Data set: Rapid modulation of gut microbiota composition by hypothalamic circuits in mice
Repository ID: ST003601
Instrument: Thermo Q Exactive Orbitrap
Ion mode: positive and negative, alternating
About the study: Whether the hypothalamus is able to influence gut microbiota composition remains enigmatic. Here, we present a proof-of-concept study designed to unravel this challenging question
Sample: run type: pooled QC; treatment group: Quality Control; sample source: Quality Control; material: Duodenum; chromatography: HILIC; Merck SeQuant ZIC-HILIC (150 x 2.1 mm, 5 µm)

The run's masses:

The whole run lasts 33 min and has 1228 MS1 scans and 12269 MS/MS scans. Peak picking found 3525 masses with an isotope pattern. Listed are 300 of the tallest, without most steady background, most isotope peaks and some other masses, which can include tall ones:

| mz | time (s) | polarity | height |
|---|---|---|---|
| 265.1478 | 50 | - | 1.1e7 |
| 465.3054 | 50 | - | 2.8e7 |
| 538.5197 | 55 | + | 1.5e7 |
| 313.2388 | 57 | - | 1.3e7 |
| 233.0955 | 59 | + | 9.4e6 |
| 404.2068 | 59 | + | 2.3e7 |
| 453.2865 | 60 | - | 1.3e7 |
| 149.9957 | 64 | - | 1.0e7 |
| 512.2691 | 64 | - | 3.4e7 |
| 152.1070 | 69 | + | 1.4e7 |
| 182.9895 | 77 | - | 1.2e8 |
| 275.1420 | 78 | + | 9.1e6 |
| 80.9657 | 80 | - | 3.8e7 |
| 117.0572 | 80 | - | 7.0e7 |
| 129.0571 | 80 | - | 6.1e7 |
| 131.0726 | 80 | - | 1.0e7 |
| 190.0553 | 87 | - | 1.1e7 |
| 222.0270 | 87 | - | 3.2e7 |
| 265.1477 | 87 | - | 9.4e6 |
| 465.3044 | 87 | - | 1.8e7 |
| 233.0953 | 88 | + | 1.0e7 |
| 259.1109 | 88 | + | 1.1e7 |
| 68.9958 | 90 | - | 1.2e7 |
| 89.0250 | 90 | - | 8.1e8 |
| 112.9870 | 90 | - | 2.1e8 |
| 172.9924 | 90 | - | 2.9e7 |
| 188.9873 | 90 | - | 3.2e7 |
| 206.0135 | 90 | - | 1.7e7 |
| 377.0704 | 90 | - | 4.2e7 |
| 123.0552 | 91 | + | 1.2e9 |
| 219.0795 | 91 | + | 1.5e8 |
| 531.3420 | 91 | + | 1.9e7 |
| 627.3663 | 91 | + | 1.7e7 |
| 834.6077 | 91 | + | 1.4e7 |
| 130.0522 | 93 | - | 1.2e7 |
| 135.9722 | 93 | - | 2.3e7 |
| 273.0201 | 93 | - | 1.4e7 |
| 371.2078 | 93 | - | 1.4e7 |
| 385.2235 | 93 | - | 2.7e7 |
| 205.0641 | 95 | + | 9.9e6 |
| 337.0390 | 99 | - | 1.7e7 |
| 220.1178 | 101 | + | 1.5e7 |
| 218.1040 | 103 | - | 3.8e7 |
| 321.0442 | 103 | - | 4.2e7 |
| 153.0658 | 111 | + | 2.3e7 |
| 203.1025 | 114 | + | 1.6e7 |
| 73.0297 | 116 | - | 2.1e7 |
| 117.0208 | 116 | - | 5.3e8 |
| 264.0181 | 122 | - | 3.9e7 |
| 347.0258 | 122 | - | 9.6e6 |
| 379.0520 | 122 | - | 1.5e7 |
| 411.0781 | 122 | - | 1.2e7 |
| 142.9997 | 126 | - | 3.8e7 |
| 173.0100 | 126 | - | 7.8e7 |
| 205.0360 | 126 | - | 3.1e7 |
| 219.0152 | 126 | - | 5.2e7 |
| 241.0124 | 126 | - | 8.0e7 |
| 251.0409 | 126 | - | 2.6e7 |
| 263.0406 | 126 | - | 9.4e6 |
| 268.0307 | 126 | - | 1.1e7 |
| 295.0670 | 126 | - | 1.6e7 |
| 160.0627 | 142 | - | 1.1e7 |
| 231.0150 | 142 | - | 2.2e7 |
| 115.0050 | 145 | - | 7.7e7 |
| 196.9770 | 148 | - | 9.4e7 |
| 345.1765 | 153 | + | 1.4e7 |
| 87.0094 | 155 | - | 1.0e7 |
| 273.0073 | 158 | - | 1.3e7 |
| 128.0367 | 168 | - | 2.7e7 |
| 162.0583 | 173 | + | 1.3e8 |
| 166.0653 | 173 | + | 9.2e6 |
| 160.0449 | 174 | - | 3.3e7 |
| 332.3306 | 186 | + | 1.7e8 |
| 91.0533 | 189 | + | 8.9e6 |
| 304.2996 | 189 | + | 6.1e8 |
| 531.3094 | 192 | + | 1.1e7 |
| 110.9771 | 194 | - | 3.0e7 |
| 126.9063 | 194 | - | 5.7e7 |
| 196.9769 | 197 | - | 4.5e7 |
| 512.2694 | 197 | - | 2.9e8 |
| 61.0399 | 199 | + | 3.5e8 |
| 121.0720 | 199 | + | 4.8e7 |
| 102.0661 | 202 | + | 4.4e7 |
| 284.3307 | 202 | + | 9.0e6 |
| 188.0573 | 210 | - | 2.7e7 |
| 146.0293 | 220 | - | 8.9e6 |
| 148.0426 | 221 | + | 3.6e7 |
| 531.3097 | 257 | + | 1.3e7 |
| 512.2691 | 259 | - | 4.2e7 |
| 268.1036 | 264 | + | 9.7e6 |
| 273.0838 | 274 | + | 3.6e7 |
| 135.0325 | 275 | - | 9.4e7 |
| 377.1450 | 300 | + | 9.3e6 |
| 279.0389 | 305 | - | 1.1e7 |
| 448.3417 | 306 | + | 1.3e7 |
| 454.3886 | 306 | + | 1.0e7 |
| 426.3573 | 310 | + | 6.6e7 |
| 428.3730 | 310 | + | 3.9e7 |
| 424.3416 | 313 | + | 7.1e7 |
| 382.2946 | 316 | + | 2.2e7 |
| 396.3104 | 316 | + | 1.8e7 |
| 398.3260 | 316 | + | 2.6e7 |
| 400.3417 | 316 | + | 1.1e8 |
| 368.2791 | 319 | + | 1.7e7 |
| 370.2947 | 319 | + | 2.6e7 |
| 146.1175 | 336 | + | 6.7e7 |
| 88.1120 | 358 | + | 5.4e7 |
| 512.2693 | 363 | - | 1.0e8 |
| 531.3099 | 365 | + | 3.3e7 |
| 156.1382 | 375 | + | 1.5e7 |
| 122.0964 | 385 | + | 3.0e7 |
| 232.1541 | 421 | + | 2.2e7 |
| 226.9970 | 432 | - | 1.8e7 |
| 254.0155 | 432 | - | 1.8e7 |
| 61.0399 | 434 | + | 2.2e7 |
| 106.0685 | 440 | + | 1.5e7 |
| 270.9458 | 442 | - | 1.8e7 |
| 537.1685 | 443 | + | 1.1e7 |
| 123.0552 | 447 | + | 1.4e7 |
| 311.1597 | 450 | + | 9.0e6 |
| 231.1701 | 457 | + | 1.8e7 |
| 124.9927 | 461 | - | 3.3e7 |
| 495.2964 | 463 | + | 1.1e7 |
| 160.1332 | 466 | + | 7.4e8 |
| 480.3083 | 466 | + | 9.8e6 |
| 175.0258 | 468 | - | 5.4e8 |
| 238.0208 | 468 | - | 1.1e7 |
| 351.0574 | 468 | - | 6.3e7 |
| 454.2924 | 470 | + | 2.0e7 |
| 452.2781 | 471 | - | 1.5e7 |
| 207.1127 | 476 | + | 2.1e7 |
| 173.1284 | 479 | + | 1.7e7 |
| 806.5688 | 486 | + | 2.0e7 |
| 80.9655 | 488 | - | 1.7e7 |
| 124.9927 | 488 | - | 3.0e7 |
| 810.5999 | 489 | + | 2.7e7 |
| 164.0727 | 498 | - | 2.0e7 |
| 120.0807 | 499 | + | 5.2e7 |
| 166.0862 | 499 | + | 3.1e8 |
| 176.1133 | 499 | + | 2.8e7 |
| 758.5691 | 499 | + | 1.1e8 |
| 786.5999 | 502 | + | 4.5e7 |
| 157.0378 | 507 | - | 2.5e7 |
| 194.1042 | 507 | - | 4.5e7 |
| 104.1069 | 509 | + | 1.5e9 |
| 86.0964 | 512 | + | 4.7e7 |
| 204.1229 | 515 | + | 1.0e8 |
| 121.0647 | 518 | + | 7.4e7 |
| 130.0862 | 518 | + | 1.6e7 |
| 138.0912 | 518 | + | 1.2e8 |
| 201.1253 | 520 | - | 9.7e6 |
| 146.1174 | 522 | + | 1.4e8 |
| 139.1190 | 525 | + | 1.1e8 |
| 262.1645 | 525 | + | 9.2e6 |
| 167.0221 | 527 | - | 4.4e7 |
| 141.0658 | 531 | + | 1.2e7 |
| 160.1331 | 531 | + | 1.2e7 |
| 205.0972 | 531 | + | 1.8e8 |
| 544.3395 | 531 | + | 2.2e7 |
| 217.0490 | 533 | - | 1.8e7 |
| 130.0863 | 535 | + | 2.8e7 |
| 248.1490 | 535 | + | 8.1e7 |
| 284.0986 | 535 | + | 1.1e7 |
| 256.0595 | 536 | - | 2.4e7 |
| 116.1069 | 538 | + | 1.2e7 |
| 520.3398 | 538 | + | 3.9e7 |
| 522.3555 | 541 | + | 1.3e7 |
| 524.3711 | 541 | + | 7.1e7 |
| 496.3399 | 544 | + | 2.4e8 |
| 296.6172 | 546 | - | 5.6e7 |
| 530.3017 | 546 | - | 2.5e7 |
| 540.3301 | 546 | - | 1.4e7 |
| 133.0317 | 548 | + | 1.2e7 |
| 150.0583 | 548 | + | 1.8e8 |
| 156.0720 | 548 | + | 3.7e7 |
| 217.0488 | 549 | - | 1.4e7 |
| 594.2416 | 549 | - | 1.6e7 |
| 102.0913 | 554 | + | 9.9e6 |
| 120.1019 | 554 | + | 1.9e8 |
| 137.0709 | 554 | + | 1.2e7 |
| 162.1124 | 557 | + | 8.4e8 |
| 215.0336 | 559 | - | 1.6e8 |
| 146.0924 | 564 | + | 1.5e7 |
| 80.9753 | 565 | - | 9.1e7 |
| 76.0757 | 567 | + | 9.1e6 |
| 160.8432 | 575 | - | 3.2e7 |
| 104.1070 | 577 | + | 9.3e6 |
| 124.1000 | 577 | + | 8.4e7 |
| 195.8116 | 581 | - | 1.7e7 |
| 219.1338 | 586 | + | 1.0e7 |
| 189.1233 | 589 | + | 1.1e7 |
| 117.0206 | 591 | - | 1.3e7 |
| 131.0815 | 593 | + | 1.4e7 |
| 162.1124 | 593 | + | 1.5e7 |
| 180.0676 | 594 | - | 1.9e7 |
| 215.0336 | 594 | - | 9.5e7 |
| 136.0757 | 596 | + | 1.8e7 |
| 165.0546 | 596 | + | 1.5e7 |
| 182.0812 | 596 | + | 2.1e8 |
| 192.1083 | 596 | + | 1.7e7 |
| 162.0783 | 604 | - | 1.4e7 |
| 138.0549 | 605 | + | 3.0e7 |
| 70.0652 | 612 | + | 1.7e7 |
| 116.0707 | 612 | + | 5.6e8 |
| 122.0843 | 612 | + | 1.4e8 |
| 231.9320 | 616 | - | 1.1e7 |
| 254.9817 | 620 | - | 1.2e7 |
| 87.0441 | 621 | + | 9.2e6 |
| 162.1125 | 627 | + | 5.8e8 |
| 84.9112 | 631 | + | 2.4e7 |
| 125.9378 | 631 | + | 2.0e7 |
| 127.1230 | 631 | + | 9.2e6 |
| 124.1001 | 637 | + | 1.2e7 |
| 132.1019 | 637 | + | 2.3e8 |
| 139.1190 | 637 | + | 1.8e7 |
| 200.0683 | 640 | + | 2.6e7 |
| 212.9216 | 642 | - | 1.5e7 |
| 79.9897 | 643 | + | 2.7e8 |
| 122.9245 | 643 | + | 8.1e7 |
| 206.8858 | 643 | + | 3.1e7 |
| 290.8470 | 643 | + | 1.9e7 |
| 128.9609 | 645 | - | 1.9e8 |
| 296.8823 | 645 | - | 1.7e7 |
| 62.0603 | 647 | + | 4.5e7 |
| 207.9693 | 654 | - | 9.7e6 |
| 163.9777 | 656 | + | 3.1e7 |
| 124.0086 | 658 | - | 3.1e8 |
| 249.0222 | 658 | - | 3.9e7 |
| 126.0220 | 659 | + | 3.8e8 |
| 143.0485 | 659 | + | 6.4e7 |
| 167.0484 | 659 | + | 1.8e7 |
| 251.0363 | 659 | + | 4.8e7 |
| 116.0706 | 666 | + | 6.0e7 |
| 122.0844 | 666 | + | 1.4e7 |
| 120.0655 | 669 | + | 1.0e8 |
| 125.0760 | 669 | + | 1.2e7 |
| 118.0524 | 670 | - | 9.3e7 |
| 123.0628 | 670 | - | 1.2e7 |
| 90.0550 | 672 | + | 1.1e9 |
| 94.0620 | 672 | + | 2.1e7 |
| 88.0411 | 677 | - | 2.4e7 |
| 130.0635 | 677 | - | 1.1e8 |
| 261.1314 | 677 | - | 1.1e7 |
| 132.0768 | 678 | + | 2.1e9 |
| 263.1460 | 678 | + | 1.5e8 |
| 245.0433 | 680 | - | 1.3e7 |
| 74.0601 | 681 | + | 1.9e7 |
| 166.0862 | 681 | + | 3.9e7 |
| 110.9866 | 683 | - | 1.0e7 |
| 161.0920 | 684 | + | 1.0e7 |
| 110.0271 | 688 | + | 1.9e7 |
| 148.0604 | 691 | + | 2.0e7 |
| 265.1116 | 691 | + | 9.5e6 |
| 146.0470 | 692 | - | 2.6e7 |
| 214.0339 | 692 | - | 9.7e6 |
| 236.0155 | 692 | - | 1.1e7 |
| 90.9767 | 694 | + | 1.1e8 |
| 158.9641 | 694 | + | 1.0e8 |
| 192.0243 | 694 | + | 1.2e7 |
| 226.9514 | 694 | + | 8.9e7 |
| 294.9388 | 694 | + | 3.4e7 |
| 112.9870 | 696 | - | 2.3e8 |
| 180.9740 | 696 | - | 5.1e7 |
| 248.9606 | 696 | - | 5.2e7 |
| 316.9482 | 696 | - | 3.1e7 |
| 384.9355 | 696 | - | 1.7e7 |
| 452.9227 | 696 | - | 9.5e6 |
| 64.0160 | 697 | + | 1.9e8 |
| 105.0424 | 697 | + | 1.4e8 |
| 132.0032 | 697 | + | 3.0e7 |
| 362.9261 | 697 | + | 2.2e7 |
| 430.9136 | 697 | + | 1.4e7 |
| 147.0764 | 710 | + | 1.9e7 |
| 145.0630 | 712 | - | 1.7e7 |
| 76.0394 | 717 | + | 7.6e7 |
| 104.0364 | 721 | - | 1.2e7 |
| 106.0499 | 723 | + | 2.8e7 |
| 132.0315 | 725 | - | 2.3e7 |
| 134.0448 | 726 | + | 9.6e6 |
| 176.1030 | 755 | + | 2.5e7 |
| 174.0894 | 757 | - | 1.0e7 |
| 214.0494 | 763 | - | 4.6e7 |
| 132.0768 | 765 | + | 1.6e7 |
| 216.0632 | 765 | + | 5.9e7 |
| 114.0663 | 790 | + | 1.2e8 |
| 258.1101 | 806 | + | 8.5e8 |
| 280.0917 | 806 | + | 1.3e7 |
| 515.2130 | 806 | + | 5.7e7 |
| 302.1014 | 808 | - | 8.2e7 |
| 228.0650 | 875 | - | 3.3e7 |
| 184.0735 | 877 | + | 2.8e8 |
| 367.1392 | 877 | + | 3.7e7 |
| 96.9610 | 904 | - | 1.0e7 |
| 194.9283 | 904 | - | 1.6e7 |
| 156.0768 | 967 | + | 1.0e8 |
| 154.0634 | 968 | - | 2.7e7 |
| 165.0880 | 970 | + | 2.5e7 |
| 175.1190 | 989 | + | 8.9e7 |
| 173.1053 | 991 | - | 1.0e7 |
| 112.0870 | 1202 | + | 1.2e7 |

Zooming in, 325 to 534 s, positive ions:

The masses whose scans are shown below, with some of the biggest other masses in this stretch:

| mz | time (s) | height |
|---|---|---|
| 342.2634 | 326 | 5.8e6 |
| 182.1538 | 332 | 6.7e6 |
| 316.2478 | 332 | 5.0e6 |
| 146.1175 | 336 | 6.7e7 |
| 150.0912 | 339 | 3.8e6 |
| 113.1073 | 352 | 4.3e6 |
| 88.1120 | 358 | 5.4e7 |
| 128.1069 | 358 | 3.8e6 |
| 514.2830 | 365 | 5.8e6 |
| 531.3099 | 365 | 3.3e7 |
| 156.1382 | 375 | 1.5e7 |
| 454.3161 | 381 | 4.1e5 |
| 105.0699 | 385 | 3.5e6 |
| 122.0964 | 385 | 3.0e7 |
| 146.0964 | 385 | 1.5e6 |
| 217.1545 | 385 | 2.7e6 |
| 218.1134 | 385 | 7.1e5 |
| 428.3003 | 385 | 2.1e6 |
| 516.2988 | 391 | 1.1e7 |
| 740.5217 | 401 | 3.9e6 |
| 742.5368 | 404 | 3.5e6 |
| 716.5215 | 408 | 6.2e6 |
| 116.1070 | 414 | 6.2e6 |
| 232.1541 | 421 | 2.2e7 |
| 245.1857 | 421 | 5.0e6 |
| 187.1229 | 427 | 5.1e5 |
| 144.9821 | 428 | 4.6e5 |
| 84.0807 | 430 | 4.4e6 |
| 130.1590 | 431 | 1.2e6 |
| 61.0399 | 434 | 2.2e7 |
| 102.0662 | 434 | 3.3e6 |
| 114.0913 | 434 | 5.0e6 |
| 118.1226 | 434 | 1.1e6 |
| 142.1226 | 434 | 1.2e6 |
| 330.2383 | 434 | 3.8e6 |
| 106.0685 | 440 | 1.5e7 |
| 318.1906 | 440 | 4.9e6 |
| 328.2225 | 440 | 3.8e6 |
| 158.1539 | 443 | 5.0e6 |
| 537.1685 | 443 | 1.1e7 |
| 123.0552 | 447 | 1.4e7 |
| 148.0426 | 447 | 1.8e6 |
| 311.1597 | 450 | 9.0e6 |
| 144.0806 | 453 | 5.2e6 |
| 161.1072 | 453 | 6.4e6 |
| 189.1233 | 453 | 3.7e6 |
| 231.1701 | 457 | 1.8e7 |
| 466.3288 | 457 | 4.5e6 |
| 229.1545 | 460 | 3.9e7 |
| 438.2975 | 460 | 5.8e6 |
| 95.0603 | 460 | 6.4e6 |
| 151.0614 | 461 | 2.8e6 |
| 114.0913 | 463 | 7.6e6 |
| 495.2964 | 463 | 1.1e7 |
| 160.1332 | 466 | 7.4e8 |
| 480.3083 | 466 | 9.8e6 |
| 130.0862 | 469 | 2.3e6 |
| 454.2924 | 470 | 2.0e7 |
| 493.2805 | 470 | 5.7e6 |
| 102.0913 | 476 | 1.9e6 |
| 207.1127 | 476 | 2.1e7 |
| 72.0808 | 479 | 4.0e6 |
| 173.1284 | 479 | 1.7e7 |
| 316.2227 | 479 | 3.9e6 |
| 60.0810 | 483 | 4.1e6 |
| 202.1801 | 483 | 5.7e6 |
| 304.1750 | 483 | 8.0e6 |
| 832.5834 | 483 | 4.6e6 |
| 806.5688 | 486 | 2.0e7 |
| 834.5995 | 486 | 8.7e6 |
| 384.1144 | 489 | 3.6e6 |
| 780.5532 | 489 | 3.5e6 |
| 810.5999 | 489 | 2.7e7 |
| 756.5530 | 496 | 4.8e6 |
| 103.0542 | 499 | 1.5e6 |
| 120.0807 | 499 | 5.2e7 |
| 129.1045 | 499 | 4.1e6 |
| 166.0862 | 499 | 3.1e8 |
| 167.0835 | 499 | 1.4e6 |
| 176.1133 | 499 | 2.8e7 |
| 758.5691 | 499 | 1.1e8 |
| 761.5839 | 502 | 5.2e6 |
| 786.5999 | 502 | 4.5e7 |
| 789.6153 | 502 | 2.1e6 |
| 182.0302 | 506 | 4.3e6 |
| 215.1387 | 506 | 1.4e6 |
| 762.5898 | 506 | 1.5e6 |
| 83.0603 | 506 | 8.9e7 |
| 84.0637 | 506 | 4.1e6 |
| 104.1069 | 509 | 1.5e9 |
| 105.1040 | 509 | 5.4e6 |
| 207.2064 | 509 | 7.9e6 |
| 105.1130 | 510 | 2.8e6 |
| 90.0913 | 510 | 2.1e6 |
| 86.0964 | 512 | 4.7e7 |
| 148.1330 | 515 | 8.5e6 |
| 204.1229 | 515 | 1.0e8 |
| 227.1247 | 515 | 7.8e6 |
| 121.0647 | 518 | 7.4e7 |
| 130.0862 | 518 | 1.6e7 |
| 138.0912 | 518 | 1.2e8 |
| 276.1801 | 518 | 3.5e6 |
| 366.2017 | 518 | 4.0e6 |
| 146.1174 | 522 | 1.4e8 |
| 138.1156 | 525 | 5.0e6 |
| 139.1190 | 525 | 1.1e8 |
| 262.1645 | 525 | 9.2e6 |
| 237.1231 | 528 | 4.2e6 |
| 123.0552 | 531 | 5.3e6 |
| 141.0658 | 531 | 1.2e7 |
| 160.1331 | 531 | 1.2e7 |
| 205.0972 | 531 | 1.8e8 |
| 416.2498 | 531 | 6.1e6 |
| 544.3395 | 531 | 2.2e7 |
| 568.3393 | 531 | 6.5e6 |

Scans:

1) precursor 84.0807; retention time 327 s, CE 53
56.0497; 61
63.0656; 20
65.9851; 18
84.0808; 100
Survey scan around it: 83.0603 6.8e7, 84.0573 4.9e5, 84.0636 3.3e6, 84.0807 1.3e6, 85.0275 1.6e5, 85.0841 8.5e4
The ion is C5H10N+. May be an in-source fragment.
Fragment ions:
m/z 56.0497 C3H6N+
m/z 84.0808 C5H10N+ precursor

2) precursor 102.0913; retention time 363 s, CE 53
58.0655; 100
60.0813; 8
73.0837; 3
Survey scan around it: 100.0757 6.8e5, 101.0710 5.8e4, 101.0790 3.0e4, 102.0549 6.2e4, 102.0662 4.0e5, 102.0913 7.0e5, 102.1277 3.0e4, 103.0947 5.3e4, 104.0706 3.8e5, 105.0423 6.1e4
The ion is C5H12NO+.
Fragment ions:
m/z 58.0655 C3H8N+
m/z 60.0813 C3H10N+

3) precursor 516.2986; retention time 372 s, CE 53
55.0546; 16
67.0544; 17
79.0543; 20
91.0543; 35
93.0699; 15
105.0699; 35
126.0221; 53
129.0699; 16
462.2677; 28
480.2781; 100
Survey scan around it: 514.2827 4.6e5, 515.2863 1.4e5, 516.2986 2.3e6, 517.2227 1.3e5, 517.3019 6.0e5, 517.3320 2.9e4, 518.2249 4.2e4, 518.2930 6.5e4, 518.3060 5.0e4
The ion is C26H46NO7S+.
Fragment ions:
m/z 55.0546 C4H7+
m/z 67.0544 C5H7+
m/z 79.0543 C6H7+
m/z 91.0543 C7H7+
m/z 93.0699 C7H9+
m/z 105.0699 C8H9+
m/z 126.0221 C2H8NO3S+
m/z 129.0699 C10H9+
m/z 462.2677 C26H40NO4S+
m/z 480.2781 C26H42NO5S+

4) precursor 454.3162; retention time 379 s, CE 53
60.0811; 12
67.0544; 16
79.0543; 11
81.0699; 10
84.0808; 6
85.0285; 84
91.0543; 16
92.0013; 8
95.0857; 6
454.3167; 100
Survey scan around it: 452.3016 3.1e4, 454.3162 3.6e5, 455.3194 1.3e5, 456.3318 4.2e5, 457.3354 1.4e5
[M+H]+ of CAR 18:3;O2, C25H43NO6 (rule-based lipid annotation).
Fragment ions:
m/z 60.0811 C3H10N+
m/z 67.0544 C5H7+
m/z 79.0543 C6H7+
m/z 81.0699 C6H9+
m/z 84.0808 C5H10N+
m/z 85.0285 C4H5O2+
m/z 91.0543 C7H7+
m/z 95.0857 C7H11+
m/z 454.3167 C25H44NO6+ precursor

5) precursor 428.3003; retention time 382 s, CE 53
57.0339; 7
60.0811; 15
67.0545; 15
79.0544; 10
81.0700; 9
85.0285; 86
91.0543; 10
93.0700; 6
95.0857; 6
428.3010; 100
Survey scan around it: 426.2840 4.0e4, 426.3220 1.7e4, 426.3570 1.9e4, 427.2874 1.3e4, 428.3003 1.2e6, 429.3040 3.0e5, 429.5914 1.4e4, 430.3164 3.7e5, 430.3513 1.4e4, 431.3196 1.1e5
[M+H]+ of CAR 16:2;O2, C23H41NO6 (rule-based lipid annotation).
Fragment ions:
m/z 57.0339 C3H5O+
m/z 60.0811 C3H10N+
m/z 67.0545 C5H7+
m/z 79.0544 C6H7+
m/z 81.0700 C6H9+
m/z 85.0285 C4H5O2+
m/z 91.0543 C7H7+
m/z 93.0700 C7H9+
m/z 95.0857 C7H11+
m/z 428.3010 C23H42NO6+ precursor

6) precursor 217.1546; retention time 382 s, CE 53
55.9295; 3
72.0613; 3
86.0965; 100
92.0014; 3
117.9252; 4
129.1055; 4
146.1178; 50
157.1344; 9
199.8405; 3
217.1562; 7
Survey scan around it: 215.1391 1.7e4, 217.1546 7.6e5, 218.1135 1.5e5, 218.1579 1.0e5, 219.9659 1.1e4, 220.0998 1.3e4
Likely formula C10H20N2O3 ([M+H]+, ion C10H21N2O3+).
Fragment ions:
m/z 86.0965 C5H12N+
m/z 146.1178 C7H16NO2+
m/z 157.1344 C8H17N2O+
m/z 217.1562 C10H21N2O3+ precursor

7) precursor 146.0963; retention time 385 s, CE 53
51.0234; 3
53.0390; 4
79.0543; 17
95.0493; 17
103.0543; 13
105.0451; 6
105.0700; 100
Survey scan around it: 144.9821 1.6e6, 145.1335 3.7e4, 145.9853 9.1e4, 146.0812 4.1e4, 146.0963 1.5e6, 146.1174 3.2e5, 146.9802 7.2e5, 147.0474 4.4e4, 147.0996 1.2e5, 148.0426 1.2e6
The ion is C10H12N+.
Fragment ions:
m/z 53.0390 C4H5+
m/z 79.0543 C6H7+
m/z 103.0543 C8H7+
m/z 105.0700 C8H9+

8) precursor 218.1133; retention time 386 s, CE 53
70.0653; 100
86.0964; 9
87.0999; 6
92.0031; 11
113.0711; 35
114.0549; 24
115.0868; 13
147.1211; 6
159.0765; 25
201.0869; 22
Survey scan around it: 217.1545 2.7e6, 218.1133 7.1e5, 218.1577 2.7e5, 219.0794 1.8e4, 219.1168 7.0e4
Tentative: Acetylcitrulline (C8H15N3O4, [M+H]+), CC(=O)NC(CCCNC(N)=O)C(=O)O, or a close isomer.
Fragment ions:
m/z 70.0653 C4H8N+
m/z 113.0711 C5H9N2O+
m/z 114.0549 C5H8NO2+
m/z 115.0868 C5H11N2O+
m/z 159.0765 C6H11N2O3+
m/z 201.0869 C8H13N2O4+

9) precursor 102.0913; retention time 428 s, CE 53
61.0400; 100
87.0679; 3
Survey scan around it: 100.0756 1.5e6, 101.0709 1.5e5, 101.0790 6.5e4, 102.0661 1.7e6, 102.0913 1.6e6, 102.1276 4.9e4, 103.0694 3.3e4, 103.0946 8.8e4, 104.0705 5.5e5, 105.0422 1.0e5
Ion formula probably C5H12NO+. Much of the strong signal is not assigned to this ion. The spectrum may be mixed.

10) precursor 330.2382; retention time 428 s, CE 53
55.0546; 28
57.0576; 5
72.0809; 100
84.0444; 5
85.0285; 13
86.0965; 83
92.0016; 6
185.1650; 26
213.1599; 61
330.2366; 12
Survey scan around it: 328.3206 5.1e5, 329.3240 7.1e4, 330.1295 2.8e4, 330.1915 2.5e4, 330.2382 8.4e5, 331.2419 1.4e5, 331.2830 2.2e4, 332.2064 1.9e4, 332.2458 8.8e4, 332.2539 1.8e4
[M+H]+ of C16H31N3O4; a weak lead is Val-Val-Ile, CCC(C)C(NC(=O)C(NC(=O)C(N)C(C)C)C(C)C)C(=O)O or something close to it.
Fragment ions:
m/z 55.0546 C4H7+
m/z 72.0809 C4H10N+
m/z 84.0444 C4H6NO+
m/z 85.0285 C4H5O2+
m/z 86.0965 C5H12N+
m/z 185.1650 C10H21N2O+
m/z 213.1599 C11H21N2O2+
m/z 330.2366 C16H32N3O4+ precursor
Structure candidates for C16H31N3O4 [M+H]+, most likely first:
Val-Val-Ile, CCC(C)C(NC(=O)C(NC(=O)C(N)C(C)C)C(C)C)C(=O)O (0.21)
Val-Ile-Val, CCC(C)C(NC(=O)C(N)C(C)C)C(=O)NC(C(=O)O)C(C)C (0.13)
not listed (0.66)

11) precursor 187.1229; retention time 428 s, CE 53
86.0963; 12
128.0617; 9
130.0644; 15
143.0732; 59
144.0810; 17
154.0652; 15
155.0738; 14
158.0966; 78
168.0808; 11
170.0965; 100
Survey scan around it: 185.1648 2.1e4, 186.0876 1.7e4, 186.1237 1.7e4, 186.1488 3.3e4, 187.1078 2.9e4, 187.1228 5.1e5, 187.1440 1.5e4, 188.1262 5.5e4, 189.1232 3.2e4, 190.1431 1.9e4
Tentatively Tetrahydroharman, CC1NCCc2c1[nH]c1ccccc21 (C12H14N2, [M+H]+).
Fragment ions:
m/z 130.0644 C9H8N+
m/z 143.0732 C10H9N+•
m/z 144.0810 C10H10N+
m/z 155.0738 C11H9N+•
m/z 158.0966 C11H12N+
m/z 170.0965 C12H12N+
Structure candidates for C12H14N2 [M+H]+, most likely first:
Tetrahydroharman, CC1NCCc2c1[nH]c1ccccc21 (0.60)
1-methyl-2,3,4,5-tetrahydro-1H-pyrido[4,3-b]indole, CC1NCCc2[nH]c3ccccc3c21 (0.06)
not listed (0.34)

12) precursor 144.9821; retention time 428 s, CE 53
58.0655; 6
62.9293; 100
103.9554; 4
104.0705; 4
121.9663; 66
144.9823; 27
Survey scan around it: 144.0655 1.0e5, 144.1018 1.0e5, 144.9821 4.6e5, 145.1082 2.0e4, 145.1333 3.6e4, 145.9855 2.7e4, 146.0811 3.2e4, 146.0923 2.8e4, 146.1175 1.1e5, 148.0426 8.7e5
Likely inorganic or metal-containing ion.

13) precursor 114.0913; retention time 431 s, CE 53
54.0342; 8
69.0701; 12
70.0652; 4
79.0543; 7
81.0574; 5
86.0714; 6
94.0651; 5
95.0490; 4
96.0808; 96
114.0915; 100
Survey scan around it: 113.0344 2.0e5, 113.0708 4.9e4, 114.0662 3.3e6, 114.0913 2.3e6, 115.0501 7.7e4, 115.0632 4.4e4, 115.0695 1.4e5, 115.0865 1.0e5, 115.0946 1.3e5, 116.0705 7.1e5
[M+H]+ of C6H11NO; a weak lead is Caprolactam, OC1=NCCCCC1 or something close to it. The spectrum may be mixed.
Fragment ions:
m/z 54.0342 C3H4N+
m/z 69.0701 C5H9+
m/z 70.0652 C4H8N+
m/z 79.0543 C6H7+
m/z 96.0808 C6H10N+
m/z 114.0915 C6H12NO+ precursor
Structure candidates for C6H11NO [M+H]+, most likely first:
Caprolactam, OC1=NCCCCC1 (0.50)
2-iminocyclohexan-1-ol, N=C1CCCCC1O (0.11)
Cyclohexanone oxime, ON=C1CCCCC1 (0.08)
3-iminocyclohexan-1-ol, N=C1CCCC(O)C1 (0.04)
not listed (0.27)

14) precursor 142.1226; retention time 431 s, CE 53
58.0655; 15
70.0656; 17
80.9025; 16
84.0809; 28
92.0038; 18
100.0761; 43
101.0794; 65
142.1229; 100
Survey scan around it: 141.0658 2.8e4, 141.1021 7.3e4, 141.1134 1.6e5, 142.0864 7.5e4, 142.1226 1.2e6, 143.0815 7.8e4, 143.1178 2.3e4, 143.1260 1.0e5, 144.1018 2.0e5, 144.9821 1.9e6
Ion formula probably C8H16NO+.
Fragment ions:
m/z 58.0655 C3H8N+
m/z 70.0656 C4H8N+
m/z 84.0809 C5H10N+
m/z 100.0761 C5H10NO+
m/z 142.1229 C8H16NO+ precursor
Structure candidates for C8H17NO2 [M+H-H2O]+, most likely first:
CC(=O)CC(C)NCCCO (0.12)
not listed (0.88)

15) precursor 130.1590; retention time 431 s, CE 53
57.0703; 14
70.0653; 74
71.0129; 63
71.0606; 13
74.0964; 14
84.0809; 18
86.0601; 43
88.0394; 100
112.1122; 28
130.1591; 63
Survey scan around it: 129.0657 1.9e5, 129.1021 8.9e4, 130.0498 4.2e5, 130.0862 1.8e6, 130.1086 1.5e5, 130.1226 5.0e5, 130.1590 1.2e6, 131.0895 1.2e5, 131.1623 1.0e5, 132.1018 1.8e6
The ion is C8H20N+. Much of the strong signal is not assigned to this ion. The spectrum may be mixed.

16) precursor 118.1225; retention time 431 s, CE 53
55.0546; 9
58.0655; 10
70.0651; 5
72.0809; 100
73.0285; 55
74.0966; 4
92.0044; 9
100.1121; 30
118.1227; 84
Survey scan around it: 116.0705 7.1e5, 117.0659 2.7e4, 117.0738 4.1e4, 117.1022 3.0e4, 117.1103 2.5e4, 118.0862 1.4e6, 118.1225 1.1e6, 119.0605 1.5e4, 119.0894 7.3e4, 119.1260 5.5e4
Tentatively N,N-Diethylethanolamine, CCN(CC)CCO (C6H15NO, [M+H]+). The spectrum may be mixed.
Fragment ions:
m/z 55.0546 C4H7+
m/z 58.0655 C3H8N+
m/z 70.0651 C4H8N+
m/z 72.0809 C4H10N+
m/z 100.1121 C6H14N+
m/z 118.1227 C6H16NO+ precursor
Structure candidates for C6H15NO [M+H]+, most likely first:
N,N-Diethylethanolamine, CCN(CC)CCO (0.62)
not listed (0.38)

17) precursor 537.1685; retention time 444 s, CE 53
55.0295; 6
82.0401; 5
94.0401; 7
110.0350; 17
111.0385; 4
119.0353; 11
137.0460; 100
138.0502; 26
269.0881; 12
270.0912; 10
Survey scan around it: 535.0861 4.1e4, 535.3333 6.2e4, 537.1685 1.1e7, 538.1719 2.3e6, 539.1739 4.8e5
The ion is C20H25N8O10+.
Fragment ions:
m/z 55.0295 C2H3N2+
m/z 82.0401 C3H4N3+
m/z 94.0401 C4H4N3+
m/z 110.0350 C4H4N3O+
m/z 119.0353 C5H3N4+
m/z 137.0460 C5H5N4O+
m/z 269.0881 C10H13N4O5+

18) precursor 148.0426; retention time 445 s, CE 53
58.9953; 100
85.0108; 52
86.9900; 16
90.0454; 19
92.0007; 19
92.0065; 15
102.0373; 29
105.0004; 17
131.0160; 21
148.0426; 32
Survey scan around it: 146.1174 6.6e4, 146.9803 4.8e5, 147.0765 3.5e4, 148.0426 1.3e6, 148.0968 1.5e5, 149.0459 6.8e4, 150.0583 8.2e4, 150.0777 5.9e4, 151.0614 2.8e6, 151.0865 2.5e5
The ion is C5H10NO2S+. Likely class: Carboxylic acids and derivatives.
Fragment ions:
m/z 58.9953 C2H3S+
m/z 85.0108 C4H5S+
m/z 86.9900 C3H3OS+
m/z 102.0373 C4H8NS+
m/z 105.0004 C3H5O2S+
m/z 131.0160 C5H7O2S+
m/z 148.0426 C5H10NO2S+ precursor

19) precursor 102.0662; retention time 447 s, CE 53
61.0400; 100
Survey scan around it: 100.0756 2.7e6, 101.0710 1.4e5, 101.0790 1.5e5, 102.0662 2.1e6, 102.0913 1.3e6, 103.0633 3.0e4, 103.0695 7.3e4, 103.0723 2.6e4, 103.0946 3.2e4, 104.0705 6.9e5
The ion is C3H8N3O+.

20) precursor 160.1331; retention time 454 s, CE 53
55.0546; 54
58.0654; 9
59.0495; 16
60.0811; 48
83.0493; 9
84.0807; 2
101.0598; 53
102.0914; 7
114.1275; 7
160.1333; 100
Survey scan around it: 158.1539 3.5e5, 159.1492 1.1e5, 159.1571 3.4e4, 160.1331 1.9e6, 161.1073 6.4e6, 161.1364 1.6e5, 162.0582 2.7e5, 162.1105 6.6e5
The ion is C8H18NO2+.
Fragment ions:
m/z 55.0546 C4H7+
m/z 58.0654 C3H8N+
m/z 59.0495 C3H7O+
m/z 60.0811 C3H10N+
m/z 83.0493 C5H7O+
m/z 101.0598 C5H9O2+
m/z 102.0914 C5H12NO+
m/z 114.1275 C7H16N+
m/z 160.1333 C8H18NO2+ precursor

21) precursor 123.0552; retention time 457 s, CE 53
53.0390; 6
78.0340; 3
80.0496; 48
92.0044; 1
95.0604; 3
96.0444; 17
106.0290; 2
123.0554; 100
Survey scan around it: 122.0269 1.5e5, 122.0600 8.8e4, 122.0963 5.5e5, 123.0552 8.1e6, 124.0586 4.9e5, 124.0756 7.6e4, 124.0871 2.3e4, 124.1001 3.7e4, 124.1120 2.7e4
Level 2: Nicotinamide | C6H6N2O | [M+H]+ | NC(=O)c1cccnc1.
Fragment ions:
m/z 53.0390 C4H5+
m/z 78.0340 C5H4N+
m/z 80.0496 C5H6N+
m/z 96.0444 C5H6NO+
m/z 106.0290 C6H4NO+
m/z 123.0554 C6H7N2O+ precursor

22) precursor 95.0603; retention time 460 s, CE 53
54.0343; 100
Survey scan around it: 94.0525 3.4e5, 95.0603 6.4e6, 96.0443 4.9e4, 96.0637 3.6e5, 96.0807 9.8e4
The ion is C5H7N2+. May be an in-source fragment.
Fragment ions:
m/z 54.0343 C3H4N+

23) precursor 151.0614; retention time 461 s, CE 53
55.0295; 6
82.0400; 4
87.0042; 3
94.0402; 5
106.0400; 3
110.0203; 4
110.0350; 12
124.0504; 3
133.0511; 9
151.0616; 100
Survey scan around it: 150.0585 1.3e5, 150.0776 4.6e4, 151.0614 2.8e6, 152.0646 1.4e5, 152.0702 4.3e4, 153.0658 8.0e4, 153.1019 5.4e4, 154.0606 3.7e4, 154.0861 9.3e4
The ion is C6H7N4O+.
Fragment ions:
m/z 55.0295 C2H3N2+
m/z 82.0400 C3H4N3+
m/z 94.0402 C4H4N3+
m/z 106.0400 C5H4N3+
m/z 110.0350 C4H4N3O+
m/z 124.0504 C5H6N3O+
m/z 133.0511 C6H5N4+
m/z 151.0616 C6H7N4O+ precursor

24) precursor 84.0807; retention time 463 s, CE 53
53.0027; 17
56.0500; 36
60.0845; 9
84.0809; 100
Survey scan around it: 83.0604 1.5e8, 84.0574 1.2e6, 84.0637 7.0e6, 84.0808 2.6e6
The ion is C5H10N+. May be an in-source fragment.
Fragment ions:
m/z 56.0500 C3H6N+
m/z 84.0809 C5H10N+ precursor

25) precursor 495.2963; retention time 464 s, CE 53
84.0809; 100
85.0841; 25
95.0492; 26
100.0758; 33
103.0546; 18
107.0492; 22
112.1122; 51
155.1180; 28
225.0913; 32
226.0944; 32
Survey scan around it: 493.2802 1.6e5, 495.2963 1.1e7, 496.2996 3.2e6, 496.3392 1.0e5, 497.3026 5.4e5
Likely formula C28H38N4O4 ([M+H]+, ion C28H39N4O4+).
Fragment ions:
m/z 84.0809 C5H10N+
m/z 95.0492 C6H7O+
m/z 100.0758 C5H10NO+
m/z 103.0546 C8H7+
m/z 107.0492 C7H7O+
m/z 112.1122 C7H14N+
m/z 155.1180 C8H15N2O+
m/z 225.0913 C15H13O2+
m/z 226.0944 C10H14N2O4+•
Structure candidates for C28H38N4O4 [M+H]+, most likely first:
O=C1CC2NCCCNCCCCN(CCCN1)C(=O)CCc1ccc(O)c(c1)Oc1ccc2cc1 (in silico) (0.12)
not listed (0.88)

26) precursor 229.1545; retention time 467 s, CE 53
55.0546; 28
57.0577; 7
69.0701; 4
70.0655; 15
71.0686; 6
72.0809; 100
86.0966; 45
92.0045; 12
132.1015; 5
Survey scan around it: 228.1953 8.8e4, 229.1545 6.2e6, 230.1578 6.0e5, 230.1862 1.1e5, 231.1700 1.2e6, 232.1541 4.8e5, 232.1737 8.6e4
The ion is C11H21N2O3+.
Fragment ions:
m/z 55.0546 C4H7+
m/z 70.0655 C4H8N+
m/z 72.0809 C4H10N+
m/z 86.0966 C5H12N+
m/z 132.1015 C6H14NO2+

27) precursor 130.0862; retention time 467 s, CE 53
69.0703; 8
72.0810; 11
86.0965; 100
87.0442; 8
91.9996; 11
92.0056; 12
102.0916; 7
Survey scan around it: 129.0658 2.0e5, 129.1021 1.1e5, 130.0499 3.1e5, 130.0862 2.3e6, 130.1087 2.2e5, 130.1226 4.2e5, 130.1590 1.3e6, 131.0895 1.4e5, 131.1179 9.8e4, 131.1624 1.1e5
The ion is C6H12NO2+.
Fragment ions:
m/z 69.0703 C5H9+
m/z 72.0810 C4H10N+
m/z 86.0965 C5H12N+
m/z 87.0442 C4H7O2+
m/z 102.0916 C5H12NO+

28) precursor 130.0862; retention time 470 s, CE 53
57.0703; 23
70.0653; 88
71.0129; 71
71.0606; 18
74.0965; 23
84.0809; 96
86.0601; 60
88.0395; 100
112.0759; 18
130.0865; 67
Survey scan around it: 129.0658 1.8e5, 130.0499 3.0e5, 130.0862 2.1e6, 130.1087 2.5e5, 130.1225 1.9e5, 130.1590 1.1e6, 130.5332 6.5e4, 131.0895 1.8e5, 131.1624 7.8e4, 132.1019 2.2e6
The ion is C6H12NO2+. Likely class: Carboxylic acids and derivatives.
Fragment ions:
m/z 57.0703 C4H9+
m/z 70.0653 C4H8N+
m/z 71.0129 C3H3O2+
m/z 74.0965 C4H12N+
m/z 84.0809 C5H10N+
m/z 86.0601 C4H8NO+
m/z 88.0395 C3H6NO2+
m/z 112.0759 C6H10NO+
m/z 130.0865 C6H12NO2+ precursor

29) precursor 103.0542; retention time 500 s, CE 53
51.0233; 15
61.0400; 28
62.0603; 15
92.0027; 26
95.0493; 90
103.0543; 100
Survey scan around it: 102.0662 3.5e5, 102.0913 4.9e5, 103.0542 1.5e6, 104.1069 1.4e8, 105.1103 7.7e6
The ion is C8H7+. This scan alone may not settle the call. Much of the strong signal is not assigned to this ion.

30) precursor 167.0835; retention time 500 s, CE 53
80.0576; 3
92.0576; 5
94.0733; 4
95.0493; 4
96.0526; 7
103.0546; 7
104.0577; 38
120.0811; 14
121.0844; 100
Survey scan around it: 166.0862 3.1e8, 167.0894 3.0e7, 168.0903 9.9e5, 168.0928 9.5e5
By mass alone: 120.0811 C8H10N+, 103.0546 C8H7+. Formula: undetermined. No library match. The spectrum may be mixed.

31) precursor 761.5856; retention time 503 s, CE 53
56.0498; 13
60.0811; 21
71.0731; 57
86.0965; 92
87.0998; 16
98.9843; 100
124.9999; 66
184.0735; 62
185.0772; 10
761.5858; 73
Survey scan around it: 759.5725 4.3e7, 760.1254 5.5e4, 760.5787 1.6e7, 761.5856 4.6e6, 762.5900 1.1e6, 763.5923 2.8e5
By mass alone: 86.0965 C5H12N+, 60.0811 C3H10N+, 56.0498 C3H6N+. Formula: undetermined. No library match.

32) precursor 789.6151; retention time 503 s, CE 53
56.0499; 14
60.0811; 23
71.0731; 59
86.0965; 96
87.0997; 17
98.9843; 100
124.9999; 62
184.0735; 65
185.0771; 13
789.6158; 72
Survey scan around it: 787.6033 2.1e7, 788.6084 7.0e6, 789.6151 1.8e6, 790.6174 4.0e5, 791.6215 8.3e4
By mass alone: 86.0965 C5H12N+, 60.0811 C3H10N+, 56.0499 C3H6N+. Formula: undetermined. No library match.

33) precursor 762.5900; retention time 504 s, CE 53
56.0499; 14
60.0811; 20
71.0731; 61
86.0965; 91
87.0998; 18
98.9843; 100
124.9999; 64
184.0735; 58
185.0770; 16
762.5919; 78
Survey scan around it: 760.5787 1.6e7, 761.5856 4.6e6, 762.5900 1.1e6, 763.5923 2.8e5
By mass alone: 86.0965 C5H12N+, 60.0811 C3H10N+, 56.0499 C3H6N+. Formula: undetermined. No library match.

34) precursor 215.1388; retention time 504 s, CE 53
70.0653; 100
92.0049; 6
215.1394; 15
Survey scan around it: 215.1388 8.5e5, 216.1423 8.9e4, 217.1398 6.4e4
Ion formula probably C10H19N2O3+. Likely class: Carboxylic acids and derivatives.
Fragment ions:
m/z 70.0653 C4H8N+
m/z 215.1394 C10H19N2O3+ precursor

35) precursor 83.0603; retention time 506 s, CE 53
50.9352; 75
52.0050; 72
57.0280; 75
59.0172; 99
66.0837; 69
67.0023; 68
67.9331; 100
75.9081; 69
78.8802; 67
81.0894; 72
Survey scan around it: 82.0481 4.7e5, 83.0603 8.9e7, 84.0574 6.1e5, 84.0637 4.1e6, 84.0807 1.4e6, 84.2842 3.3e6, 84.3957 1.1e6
The ion is C4H7N2+. This scan alone may not settle the call. Much of the strong signal is not assigned to this ion.

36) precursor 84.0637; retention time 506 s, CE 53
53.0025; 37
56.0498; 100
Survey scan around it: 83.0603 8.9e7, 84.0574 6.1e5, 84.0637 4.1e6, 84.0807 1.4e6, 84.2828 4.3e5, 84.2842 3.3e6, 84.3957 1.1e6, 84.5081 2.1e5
Likely formula C4H6N2 ([M+H]+, ion C4H7N2+). The selected precursor is its M+1 isotope peak. The spectrum may be mixed.

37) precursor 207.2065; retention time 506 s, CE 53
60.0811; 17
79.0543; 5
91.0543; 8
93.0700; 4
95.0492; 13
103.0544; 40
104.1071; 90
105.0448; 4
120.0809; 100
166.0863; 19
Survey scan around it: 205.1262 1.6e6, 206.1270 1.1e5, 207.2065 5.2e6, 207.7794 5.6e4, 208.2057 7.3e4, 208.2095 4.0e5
The ion at 104.1071 would be the monomer if this is a proton-bound dimer. By mass alone: 104.1071 C5H14NO+, 60.0811 C3H10N+. Formula: undetermined. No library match.

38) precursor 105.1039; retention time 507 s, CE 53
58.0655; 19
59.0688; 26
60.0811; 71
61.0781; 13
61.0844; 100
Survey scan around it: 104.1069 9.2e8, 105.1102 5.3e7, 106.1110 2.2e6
By mass alone: 60.0811 C3H10N+, 58.0655 C3H8N+. Formula: undetermined. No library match. The spectrum may be mixed.

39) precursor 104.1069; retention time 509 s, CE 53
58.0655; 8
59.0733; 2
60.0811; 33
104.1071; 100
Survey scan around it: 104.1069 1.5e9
Tentatively Choline, C[N+](C)(C)CCO (C5H14NO, [M]+). Likely class: Organonitrogen compounds.
Fragment ions:
m/z 58.0655 C3H8N+
m/z 60.0811 C3H10N+
m/z 104.1071 C5H14NO+ precursor
Structure candidates for C5H14NO [M]+, most likely first:
Choline, C[N+](C)(C)CCO (0.66)
not listed (0.34)

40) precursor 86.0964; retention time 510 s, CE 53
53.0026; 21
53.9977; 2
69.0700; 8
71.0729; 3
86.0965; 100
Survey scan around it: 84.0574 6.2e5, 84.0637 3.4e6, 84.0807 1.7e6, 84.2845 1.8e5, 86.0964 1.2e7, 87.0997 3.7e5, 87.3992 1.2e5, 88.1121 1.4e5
The ion is C5H12N+.

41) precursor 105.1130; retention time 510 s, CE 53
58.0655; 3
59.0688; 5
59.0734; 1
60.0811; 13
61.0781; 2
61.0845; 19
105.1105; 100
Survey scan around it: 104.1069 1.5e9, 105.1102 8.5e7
By mass alone: 60.0811 C3H10N+, 58.0655 C3H8N+. Formula: undetermined. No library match.

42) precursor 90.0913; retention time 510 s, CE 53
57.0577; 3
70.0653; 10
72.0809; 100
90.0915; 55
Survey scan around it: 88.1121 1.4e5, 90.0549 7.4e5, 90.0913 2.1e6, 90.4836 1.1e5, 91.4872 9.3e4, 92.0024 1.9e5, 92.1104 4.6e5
Likely Dimethylethanolamine, CN(C)CCO (C4H11NO, [M+H]+).
Fragment ions:
m/z 72.0809 C4H10N+
m/z 90.0915 C4H12NO+ precursor
Structure candidates for C4H11NO [M+H]+, most likely first:
Dimethylethanolamine, CN(C)CCO (0.77)
not listed (0.23)

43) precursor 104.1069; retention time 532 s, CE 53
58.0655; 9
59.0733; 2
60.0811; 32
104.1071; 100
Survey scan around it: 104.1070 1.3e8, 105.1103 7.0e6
The ion is C5H14NO+. May be an in-source fragment.
Fragment ions:
m/z 58.0655 C3H8N+
m/z 60.0811 C3H10N+
m/z 104.1071 C5H14NO+ precursor

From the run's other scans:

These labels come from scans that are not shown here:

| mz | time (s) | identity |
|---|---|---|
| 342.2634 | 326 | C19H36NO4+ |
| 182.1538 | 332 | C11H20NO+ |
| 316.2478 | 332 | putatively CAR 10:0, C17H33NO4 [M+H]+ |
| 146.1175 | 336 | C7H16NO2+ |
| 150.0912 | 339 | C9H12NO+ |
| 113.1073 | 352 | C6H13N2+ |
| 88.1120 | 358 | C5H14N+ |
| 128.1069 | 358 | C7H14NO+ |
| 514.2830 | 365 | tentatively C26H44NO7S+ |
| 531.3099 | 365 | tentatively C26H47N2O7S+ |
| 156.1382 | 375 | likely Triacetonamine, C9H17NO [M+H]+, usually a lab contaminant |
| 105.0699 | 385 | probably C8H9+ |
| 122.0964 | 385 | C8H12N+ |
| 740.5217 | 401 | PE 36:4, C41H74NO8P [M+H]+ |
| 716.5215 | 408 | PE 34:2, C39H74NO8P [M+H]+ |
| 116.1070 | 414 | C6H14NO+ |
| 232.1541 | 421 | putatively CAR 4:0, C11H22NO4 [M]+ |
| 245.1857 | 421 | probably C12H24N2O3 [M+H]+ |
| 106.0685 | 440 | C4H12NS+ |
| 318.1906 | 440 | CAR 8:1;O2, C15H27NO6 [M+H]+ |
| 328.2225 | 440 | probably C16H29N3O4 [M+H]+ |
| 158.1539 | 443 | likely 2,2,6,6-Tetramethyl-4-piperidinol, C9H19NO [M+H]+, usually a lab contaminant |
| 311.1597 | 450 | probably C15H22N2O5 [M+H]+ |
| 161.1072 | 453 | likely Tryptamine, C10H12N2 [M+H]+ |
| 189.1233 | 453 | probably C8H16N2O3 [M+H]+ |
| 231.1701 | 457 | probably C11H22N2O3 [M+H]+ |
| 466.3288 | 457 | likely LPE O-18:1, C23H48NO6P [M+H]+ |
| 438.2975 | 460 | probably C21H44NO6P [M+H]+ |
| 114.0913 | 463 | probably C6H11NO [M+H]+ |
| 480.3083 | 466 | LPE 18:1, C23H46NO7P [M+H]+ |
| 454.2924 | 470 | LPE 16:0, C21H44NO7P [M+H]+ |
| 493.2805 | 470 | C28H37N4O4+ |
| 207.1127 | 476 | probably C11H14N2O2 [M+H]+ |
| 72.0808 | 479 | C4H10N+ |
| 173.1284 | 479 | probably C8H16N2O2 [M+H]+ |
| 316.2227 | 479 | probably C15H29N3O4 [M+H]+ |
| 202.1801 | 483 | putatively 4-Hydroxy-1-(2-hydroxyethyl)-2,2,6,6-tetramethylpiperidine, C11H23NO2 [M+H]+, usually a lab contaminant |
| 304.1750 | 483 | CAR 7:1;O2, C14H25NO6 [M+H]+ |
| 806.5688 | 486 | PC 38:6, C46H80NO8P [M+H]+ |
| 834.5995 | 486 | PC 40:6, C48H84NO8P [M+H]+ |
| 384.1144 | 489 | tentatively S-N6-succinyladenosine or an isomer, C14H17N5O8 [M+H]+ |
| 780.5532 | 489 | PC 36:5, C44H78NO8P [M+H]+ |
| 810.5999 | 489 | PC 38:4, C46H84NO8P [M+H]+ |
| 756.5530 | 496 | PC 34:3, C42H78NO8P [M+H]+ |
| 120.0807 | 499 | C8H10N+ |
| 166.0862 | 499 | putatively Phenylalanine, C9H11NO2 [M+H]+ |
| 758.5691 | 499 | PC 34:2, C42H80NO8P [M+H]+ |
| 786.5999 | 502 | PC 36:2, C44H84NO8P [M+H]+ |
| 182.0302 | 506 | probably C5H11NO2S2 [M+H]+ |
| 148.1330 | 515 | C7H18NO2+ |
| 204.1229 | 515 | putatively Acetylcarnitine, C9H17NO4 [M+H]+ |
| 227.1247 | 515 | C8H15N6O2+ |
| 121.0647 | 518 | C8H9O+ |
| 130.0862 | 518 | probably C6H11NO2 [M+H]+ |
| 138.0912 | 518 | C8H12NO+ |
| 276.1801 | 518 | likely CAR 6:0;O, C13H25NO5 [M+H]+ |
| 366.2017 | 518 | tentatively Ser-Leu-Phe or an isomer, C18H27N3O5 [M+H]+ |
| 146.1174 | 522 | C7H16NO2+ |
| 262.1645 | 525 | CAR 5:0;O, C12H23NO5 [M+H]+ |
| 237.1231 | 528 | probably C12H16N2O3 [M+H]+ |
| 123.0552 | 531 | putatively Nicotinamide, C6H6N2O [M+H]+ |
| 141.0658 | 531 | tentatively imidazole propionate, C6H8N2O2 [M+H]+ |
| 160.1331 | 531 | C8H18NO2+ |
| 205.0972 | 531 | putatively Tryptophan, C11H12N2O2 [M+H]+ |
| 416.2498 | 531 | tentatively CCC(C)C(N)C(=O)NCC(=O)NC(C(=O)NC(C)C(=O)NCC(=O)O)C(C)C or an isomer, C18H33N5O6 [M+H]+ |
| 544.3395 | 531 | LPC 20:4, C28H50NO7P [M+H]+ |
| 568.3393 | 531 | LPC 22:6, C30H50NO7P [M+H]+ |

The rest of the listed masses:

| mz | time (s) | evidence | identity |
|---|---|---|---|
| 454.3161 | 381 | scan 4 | CAR 18:3;O2, C25H43NO6 [M+H]+ |
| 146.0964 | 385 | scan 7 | C10H12N+ |
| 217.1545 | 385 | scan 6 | probably C10H20N2O3 [M+H]+ |
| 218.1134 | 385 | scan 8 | tentatively Acetylcitrulline or an isomer, C8H15N3O4 [M+H]+ |
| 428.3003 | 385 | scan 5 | CAR 16:2;O2, C23H41NO6 [M+H]+ |
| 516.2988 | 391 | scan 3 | C26H46NO7S+ |
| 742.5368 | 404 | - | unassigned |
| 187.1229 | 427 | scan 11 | tentatively Tetrahydroharman, C12H14N2 [M+H]+ |
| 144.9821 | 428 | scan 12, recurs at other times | probably an inorganic or metal-containing ion (perhaps background, or a peak's tail) |
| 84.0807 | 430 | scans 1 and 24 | C5H10N+ |
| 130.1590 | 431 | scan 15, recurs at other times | probably C8H20N+ (the spectrum may be mixed) (perhaps background, or a peak's tail) |
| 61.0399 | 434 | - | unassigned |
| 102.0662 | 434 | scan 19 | C3H8N3O+ |
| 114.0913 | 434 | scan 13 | tentatively Caprolactam or an isomer, C6H11NO [M+H]+ (the spectrum may be mixed), usually a lab contaminant |
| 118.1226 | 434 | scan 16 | tentatively N,N-Diethylethanolamine, C6H15NO [M+H]+ (the spectrum may be mixed), usually a lab contaminant |
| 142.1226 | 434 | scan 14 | tentatively C8H16NO+ |
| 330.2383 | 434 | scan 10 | tentatively Val-Val-Ile or an isomer, C16H31N3O4 [M+H]+ |
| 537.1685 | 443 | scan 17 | C20H25N8O10+ |
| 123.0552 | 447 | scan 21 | putatively Nicotinamide, C6H6N2O [M+H]+ |
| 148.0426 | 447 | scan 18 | C5H10NO2S+ |
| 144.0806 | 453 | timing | probably [M+H-NH3]+ of the molecule that gives 161.1072 (likely Tryptamine) |
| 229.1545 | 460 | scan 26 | C11H21N2O3+ |
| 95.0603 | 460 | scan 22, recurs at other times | C5H7N2+ (perhaps background, or a peak's tail) |
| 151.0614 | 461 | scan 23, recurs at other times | C6H7N4O+ (perhaps background, or a peak's tail) |
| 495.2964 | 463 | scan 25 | probably C28H38N4O4 [M+H]+ |
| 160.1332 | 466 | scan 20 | C8H18NO2+ |
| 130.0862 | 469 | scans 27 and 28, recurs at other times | C6H12NO2+ (perhaps background, or a peak's tail) |
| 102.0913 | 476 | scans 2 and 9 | C5H12NO+ |
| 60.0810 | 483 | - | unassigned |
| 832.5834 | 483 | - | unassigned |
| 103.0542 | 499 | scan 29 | probably C8H7+ (the spectrum may be mixed) |
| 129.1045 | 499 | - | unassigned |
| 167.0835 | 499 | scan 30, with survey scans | probably an isotope peak of 166.0862 |
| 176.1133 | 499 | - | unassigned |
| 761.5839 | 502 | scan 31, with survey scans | probably an isotope peak of 758.5691 |
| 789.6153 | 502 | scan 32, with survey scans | probably an isotope peak of 786.5999 |
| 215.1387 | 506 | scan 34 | tentatively C10H19N2O3+ |
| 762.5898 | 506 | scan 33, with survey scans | probably an isotope peak of 758.5691 |
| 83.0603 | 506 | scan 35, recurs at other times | probably C4H7N2+ (the spectrum may be mixed) (perhaps background, or a peak's tail) |
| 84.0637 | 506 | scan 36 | perhaps an isotope peak of C4H7N2+ |
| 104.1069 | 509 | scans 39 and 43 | tentatively Choline, C5H14NO [M]+ |
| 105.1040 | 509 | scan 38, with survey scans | probably an isotope peak of 104.1069 |
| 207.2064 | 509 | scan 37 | unassigned |
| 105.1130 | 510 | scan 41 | unassigned |
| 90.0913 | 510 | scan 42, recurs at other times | likely Dimethylethanolamine, C4H11NO [M+H]+ (perhaps background, or a peak's tail) |
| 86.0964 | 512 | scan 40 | probably C5H12N+ |
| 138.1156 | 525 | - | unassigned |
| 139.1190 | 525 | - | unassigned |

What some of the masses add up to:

- At 453 s, 2 masses probably come from one molecule, likely Tryptamine (C10H12N2): 161.1072 [M+H]+ and 144.0806 [M+H-NH3]+.